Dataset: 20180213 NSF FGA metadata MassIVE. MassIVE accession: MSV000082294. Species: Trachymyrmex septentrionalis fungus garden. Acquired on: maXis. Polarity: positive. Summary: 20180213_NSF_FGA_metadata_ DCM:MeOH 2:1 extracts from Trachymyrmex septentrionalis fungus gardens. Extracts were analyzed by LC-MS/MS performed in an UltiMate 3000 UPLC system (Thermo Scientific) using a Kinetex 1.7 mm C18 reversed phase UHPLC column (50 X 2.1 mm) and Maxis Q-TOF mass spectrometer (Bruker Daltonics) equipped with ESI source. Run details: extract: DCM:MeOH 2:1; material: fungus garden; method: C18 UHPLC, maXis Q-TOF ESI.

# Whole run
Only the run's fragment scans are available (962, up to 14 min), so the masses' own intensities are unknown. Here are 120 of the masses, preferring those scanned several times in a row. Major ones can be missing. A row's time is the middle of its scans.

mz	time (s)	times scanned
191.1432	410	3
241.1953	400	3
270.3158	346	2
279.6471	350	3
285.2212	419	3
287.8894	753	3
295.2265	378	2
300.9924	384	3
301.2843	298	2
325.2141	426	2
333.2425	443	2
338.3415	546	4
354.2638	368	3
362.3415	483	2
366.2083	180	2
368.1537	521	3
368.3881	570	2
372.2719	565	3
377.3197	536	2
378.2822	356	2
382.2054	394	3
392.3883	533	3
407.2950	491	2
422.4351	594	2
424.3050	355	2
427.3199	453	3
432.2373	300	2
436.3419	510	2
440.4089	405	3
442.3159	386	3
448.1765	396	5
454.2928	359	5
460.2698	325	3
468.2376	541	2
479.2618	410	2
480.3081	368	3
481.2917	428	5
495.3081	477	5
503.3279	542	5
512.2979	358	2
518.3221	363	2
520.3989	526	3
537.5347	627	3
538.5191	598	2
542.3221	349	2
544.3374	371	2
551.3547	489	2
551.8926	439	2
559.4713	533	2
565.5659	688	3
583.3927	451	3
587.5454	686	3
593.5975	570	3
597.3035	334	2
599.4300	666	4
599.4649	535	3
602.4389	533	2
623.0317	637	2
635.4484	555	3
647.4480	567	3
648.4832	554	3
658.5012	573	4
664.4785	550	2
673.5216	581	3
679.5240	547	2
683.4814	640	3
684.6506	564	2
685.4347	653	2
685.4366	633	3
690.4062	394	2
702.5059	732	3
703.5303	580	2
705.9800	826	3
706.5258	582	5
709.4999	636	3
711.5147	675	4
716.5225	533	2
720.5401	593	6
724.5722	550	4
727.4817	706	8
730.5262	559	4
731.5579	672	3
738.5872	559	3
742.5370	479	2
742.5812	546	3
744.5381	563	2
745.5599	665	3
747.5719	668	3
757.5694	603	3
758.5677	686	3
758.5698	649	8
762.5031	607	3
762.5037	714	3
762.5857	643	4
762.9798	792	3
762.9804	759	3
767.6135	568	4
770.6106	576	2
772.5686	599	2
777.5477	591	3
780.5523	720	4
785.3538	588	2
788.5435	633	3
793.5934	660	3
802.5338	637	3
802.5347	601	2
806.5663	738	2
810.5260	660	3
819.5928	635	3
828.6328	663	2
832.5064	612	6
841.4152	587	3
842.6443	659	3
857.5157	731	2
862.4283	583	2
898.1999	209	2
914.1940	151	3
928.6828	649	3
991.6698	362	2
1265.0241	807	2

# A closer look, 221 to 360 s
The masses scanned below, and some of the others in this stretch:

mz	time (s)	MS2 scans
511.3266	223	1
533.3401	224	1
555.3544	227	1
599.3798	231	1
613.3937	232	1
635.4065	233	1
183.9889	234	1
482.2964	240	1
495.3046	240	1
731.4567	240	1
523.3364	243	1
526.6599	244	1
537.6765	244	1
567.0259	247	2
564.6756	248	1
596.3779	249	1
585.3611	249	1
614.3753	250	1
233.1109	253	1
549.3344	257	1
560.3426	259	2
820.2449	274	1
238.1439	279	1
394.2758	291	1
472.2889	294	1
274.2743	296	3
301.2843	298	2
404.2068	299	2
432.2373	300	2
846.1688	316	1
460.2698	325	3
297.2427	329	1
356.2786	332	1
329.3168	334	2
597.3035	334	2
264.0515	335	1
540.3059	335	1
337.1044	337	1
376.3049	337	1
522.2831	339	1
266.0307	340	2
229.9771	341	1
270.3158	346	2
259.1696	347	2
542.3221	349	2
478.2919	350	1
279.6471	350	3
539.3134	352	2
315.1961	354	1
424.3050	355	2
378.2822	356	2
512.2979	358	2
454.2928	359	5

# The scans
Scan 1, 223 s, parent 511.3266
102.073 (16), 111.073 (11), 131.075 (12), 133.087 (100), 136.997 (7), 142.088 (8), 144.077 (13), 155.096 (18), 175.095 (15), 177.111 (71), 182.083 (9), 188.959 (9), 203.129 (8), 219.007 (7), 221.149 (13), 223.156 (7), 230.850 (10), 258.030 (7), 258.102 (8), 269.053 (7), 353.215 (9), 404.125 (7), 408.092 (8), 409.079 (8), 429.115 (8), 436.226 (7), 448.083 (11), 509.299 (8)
Best ion formula, uncertain: C28H47O8+. Estimated probability 0.58.
Peak assignments:
353.215 C16H33O8+
203.129 C10H19O4+
175.095 C8H15O4+

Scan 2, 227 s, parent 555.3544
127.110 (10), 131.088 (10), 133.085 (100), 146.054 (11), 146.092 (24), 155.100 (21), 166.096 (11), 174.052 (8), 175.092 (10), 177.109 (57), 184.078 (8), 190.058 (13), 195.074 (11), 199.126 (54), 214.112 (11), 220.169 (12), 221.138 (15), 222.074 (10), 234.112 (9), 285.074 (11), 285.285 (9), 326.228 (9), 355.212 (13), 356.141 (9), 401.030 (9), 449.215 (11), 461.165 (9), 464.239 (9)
Best ion formula, uncertain: C30H51O9+. A better scan would help confirm this. Much of the strong signal is not assigned to this ion.

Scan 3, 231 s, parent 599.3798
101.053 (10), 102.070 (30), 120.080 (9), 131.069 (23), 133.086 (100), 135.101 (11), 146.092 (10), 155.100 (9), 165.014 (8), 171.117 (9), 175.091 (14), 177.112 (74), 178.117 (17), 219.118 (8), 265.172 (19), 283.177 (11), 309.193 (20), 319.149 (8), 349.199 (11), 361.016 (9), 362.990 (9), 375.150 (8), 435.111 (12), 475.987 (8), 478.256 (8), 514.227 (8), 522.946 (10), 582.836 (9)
Low-mass fragments fit 171.117 C13H15+, 135.101 C6H15O3+. No confident formula. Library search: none.

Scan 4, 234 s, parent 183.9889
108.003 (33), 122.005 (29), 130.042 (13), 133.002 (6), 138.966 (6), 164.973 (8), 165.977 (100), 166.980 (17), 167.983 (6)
Best ion formula, uncertain: C7H6NOS2+. This spectrum alone may not be enough to confirm it. Estimated probability 0.69.
Peak assignments:
165.977 C7H4NS2+
122.005 C6H4NS+
Candidates for C7H5NOS2 [M+H]+, with the chance of each:
2-hydroxysulfanyl-1,3-benzothiazole, OSc1nc2ccccc2s1 (0.37)
none of these (0.63)

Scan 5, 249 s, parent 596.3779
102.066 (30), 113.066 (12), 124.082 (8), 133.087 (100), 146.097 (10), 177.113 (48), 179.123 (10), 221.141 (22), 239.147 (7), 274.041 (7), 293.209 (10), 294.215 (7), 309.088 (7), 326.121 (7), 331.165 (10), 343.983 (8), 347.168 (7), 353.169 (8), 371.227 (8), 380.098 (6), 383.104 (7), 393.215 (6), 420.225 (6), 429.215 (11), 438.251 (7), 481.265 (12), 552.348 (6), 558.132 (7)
Best ion formula, uncertain: C32H54NO9+. Estimated probability 0.53.
Peak assignments:
552.348 C30H50NO8+
438.251 C23H36NO7+
429.215 C21H33O9+
420.225 C19H34NO9+
371.227 C16H35O9+
347.168 C16H27O8+
326.121 C15H20NO7+
293.209 C18H29O3+
239.147 C10H23O6+
146.097 C10H12N+

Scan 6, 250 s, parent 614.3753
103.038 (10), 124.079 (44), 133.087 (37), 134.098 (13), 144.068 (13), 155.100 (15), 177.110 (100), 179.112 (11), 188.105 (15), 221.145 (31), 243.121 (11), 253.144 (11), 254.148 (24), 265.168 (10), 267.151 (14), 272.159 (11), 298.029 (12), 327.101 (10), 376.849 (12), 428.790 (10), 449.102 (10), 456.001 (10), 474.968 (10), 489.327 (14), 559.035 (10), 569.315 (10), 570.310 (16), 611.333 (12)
Neutral losses: C2H7N to 569.315. Low-mass fragments fit 103.038 C4H7O3+. No confident formula. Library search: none.

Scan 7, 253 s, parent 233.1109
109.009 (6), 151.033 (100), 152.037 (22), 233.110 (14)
Likely formula C13H16N2S ([M+H]+, ion C13H17N2S+). A better scan would help confirm this. Estimated probability 0.91.
Peak assignments:
233.110 C13H17N2S+ precursor
151.033 C7H7N2S+
Candidates for C13H16N2S [M+H]+, with the chance of each:
N-Cyclohexyl-1,3-benzothiazol-2-amine, c1ccc2sc(NC3CCCCC3)nc2c1 (0.29)
none of these (0.71)

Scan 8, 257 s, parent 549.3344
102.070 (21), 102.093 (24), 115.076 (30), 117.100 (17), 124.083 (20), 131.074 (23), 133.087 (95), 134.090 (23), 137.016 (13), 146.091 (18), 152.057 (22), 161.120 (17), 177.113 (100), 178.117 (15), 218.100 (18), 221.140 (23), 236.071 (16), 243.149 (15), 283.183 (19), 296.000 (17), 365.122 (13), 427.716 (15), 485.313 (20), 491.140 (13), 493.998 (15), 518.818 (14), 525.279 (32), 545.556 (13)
Low-mass fragments fit 146.091 C5H12N3O2+, 115.076 C6H11O2+. No confident formula. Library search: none.

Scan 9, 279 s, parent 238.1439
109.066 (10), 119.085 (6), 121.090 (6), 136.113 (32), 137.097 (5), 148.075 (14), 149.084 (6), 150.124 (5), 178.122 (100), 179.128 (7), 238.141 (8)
Likely formula C13H19NO3 ([M+H]+, ion C13H20NO3+). Estimated probability 0.84.
Peak assignments:
238.141 C13H20NO3+ precursor
178.122 C11H16NO+
148.075 C9H10NO+
137.097 C9H13O+
136.113 C9H14N+
119.085 C9H11+
109.066 C7H9O+

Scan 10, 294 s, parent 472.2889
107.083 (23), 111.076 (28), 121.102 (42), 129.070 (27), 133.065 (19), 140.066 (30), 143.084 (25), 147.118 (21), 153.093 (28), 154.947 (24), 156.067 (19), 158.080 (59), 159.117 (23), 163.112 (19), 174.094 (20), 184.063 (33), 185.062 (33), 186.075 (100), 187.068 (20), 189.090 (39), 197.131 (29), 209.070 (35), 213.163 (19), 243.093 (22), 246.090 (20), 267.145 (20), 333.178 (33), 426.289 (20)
Best ion formula, uncertain: C24H42NO8+. Estimated probability 0.58.
Peak assignments:
267.145 C11H23O7+
246.090 C17H12NO+
213.163 C16H21+
197.131 C15H17+
189.090 C12H13O2+
186.075 C8H12NO4+
163.112 C11H15O+
159.117 C12H15+
158.080 C7H12NO3+
147.118 C11H15+
143.084 C11H11+
133.065 C9H9O+
129.070 C10H9+
121.102 C9H13+

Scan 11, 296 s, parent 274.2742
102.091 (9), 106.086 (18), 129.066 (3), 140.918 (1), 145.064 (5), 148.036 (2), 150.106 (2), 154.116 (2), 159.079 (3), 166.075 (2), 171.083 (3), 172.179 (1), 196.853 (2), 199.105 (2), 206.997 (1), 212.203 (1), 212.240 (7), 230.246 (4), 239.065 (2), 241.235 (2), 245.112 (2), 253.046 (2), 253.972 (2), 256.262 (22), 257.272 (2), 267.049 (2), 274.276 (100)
Ion formula C16H36NO2+; adduct and structure open. Estimated probability 0.97.
Peak assignments:
274.276 C16H36NO2+ precursor
256.262 C16H34NO+
230.246 C14H32NO+
106.086 C4H12NO2+
102.091 C5H12NO+
Candidates, with the chance of each:
Palmitic acid, CCCCCCCCCCCCCCCC(=O)O as [M+NH4]+ (0.25)
Lauryldiethanolamine, CCCCCCCCCCCCN(CCO)CCO as [M+H]+ (0.12)
none of these (0.63)

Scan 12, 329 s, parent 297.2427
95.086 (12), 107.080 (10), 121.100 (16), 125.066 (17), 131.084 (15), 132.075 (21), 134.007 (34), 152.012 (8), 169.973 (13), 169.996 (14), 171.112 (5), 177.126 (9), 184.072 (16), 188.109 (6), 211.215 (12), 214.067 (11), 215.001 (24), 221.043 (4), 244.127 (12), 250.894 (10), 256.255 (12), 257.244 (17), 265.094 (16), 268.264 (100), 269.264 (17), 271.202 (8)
Low-mass fragments fit 95.086 C7H11+. No confident formula. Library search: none.

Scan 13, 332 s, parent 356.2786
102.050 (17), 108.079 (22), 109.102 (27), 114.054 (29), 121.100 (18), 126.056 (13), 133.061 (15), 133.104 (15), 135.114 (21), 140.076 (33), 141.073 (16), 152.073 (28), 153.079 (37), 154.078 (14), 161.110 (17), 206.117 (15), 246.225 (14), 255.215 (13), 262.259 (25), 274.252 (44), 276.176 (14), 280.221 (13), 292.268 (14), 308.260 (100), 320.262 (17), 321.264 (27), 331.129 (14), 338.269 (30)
Ion formula C20H38NO4+; adduct and structure open. Much of the strong signal is not assigned to this ion.

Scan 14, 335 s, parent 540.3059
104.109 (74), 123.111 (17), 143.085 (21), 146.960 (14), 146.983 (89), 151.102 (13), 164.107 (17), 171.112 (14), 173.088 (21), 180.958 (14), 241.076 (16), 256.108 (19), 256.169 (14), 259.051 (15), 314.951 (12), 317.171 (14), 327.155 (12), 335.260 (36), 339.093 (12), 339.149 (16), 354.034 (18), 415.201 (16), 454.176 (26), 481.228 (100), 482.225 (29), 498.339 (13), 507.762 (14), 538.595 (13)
Tentatively the lipid LPC 18:3 (C26H48NO7P, [M+Na]+). Estimated probability 0.52.
Peak assignments:
482.225 C22H38NNaO7P+
481.228 C23H39NaO7P+
339.093 C14H21NaO6P+
327.155 C13H28O7P+
164.107 C10H14NO+
146.983 C4H4O4P+
143.085 C11H11+

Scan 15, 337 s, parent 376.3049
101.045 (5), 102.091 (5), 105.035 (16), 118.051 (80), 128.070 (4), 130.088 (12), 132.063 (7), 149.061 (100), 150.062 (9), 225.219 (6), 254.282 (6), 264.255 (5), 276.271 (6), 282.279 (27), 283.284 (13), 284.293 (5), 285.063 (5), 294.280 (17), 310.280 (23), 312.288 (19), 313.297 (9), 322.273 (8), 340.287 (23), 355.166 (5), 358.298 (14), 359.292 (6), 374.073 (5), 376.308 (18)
Best ion formula, uncertain: C20H42NO5+.

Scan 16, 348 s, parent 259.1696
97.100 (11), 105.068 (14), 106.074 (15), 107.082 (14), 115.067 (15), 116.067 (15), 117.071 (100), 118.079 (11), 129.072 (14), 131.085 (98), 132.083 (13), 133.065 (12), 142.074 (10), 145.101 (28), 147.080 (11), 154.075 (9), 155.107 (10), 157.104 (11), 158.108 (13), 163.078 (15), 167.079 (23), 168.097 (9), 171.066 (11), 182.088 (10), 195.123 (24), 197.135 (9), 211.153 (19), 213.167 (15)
Ion formula C17H23O2+; adduct and structure open. Estimated probability 0.96.
Peak assignments:
155.107 C9H15O2+
147.080 C10H11O+
145.101 C11H13+
133.065 C9H9O+
131.085 C10H11+
117.071 C9H9+
97.100 C7H13+

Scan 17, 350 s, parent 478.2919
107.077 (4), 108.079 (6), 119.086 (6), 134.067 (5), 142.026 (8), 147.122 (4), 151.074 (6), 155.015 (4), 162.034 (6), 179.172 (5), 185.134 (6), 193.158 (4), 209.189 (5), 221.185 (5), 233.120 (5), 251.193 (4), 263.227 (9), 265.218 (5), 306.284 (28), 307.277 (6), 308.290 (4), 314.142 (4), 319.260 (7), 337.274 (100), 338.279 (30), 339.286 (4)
[M+H]+ of LPE 18:2, C23H44NO7P (rule-based lipid annotation). Double-bond position and branching are not determined.
Peak assignments:
337.274 C21H37O3+
319.260 C21H35O2+
265.218 C17H29O2+
209.189 C14H25O+
193.158 C13H21O+
151.074 C9H11O2+
142.026 C2H9NO4P+
119.086 C9H11+
108.079 C7H10N+

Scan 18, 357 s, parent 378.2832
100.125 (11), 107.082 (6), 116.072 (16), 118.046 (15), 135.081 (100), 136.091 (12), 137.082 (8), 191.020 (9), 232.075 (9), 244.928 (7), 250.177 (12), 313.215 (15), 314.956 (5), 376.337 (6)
Low-mass fragments fit 135.081 C9H11O+, 116.072 C5H10NO2+. Candidate ion formulas, none certain: C19H40NO6+ 0.35. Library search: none.

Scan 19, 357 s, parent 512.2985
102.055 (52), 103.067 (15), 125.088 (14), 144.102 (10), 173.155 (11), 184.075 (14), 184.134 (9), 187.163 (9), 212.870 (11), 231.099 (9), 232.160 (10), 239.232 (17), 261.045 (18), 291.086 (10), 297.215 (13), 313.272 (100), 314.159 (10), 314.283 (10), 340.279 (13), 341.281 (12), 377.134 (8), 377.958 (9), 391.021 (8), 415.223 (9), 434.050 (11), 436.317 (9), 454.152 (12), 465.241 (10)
Best ion formula, uncertain: C23H47NO9P+. Estimated probability 0.58.
Peak assignments:
415.223 C21H36O6P+
314.283 C22H36N+
313.272 C19H37O3+
184.134 C10H18NO2+
184.075 C12H10NO+
144.102 C7H14NO2+
102.055 C4H8NO2+
Candidates for C23H46NO9P [M+H]+, with the chance of each:
CCCCCCCCCCCCCCCC(=O)OCC(O)COP(=O)(O)OC(C)C(N)C(=O)O (0.20)
CCCCCCCCCCCCCC(C)C(=O)OCC(O)COP(=O)(O)OC(C)C(N)C(=O)O (0.08)
none of these (0.72)

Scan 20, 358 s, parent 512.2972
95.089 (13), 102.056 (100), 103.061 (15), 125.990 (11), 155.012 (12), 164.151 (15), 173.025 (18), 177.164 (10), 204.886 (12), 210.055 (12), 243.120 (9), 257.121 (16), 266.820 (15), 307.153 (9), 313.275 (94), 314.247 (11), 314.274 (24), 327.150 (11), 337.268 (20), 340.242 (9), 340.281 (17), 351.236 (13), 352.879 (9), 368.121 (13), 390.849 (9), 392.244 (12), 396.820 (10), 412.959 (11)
Best ion formula, uncertain: C23H47NO9P+. Estimated probability 0.59. Likely class: Glycerophospholipids.
Peak assignments:
392.244 C22H34NO5+
314.247 C21H32NO+
313.275 C19H37O3+
210.055 C13H8NO2+
177.164 C13H21+
102.056 C4H8NO2+
Candidates for C23H46NO9P [M+H]+, with the chance of each:
CCCCCCCCCCCCCCCC(=O)OCC(O)COP(=O)(O)OC(C)C(N)C(=O)O (0.20)
CCCCCCCCCCCCCC(C)C(=O)OCC(O)COP(=O)(O)OC(C)C(N)C(=O)O (0.09)
none of these (0.71)

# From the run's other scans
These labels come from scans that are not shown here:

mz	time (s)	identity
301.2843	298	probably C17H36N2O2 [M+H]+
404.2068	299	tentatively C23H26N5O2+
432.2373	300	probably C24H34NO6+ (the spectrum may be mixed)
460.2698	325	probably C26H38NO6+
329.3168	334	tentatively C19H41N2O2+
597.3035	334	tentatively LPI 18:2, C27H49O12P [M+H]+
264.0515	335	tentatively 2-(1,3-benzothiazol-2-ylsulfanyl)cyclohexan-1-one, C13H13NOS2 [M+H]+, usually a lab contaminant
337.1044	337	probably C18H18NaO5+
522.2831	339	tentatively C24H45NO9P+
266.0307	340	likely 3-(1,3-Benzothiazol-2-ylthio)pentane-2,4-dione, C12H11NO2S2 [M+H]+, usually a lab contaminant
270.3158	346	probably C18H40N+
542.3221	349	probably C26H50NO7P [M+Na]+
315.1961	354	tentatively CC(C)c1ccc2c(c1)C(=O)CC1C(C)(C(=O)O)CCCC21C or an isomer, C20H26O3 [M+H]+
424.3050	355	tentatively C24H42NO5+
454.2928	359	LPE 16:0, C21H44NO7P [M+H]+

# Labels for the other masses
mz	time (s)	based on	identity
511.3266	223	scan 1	tentatively C28H47O8+
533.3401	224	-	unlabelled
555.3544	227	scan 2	tentatively C30H51O9+ (the spectrum may be mixed)
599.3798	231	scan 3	unlabelled
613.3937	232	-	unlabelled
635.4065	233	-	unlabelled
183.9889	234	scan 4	tentatively C7H6NOS2+
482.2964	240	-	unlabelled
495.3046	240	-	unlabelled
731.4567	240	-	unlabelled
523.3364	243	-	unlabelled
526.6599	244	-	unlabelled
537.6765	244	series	probably a PEG-type polymer or detergent, one of a series 44.026 Da apart in neutral mass
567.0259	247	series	probably a PEG-type polymer or detergent, one of a series 44.026 Da apart in neutral mass
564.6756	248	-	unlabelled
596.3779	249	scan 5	tentatively C32H54NO9+, in a PEG-type series, so probably a contaminant
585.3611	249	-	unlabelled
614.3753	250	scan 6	unlabelled
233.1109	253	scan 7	probably C13H16N2S [M+H]+
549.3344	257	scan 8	unlabelled
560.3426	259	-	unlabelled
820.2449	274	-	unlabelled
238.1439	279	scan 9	probably C13H19NO3 [M+H]+
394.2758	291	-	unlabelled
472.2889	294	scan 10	tentatively C24H42NO8+
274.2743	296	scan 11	C16H36NO2+
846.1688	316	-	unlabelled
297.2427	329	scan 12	unlabelled
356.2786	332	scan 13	probably C20H38NO4+ (the spectrum may be mixed)
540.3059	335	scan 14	tentatively LPC 18:3, C26H48NO7P [M+Na]+
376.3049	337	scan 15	tentatively C20H42NO5+
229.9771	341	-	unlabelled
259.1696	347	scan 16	C17H23O2+
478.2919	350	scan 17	LPE 18:2, C23H44NO7P [M+H]+
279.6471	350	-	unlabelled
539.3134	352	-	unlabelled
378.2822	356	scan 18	unlabelled
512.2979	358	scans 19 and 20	tentatively C23H47NO9P+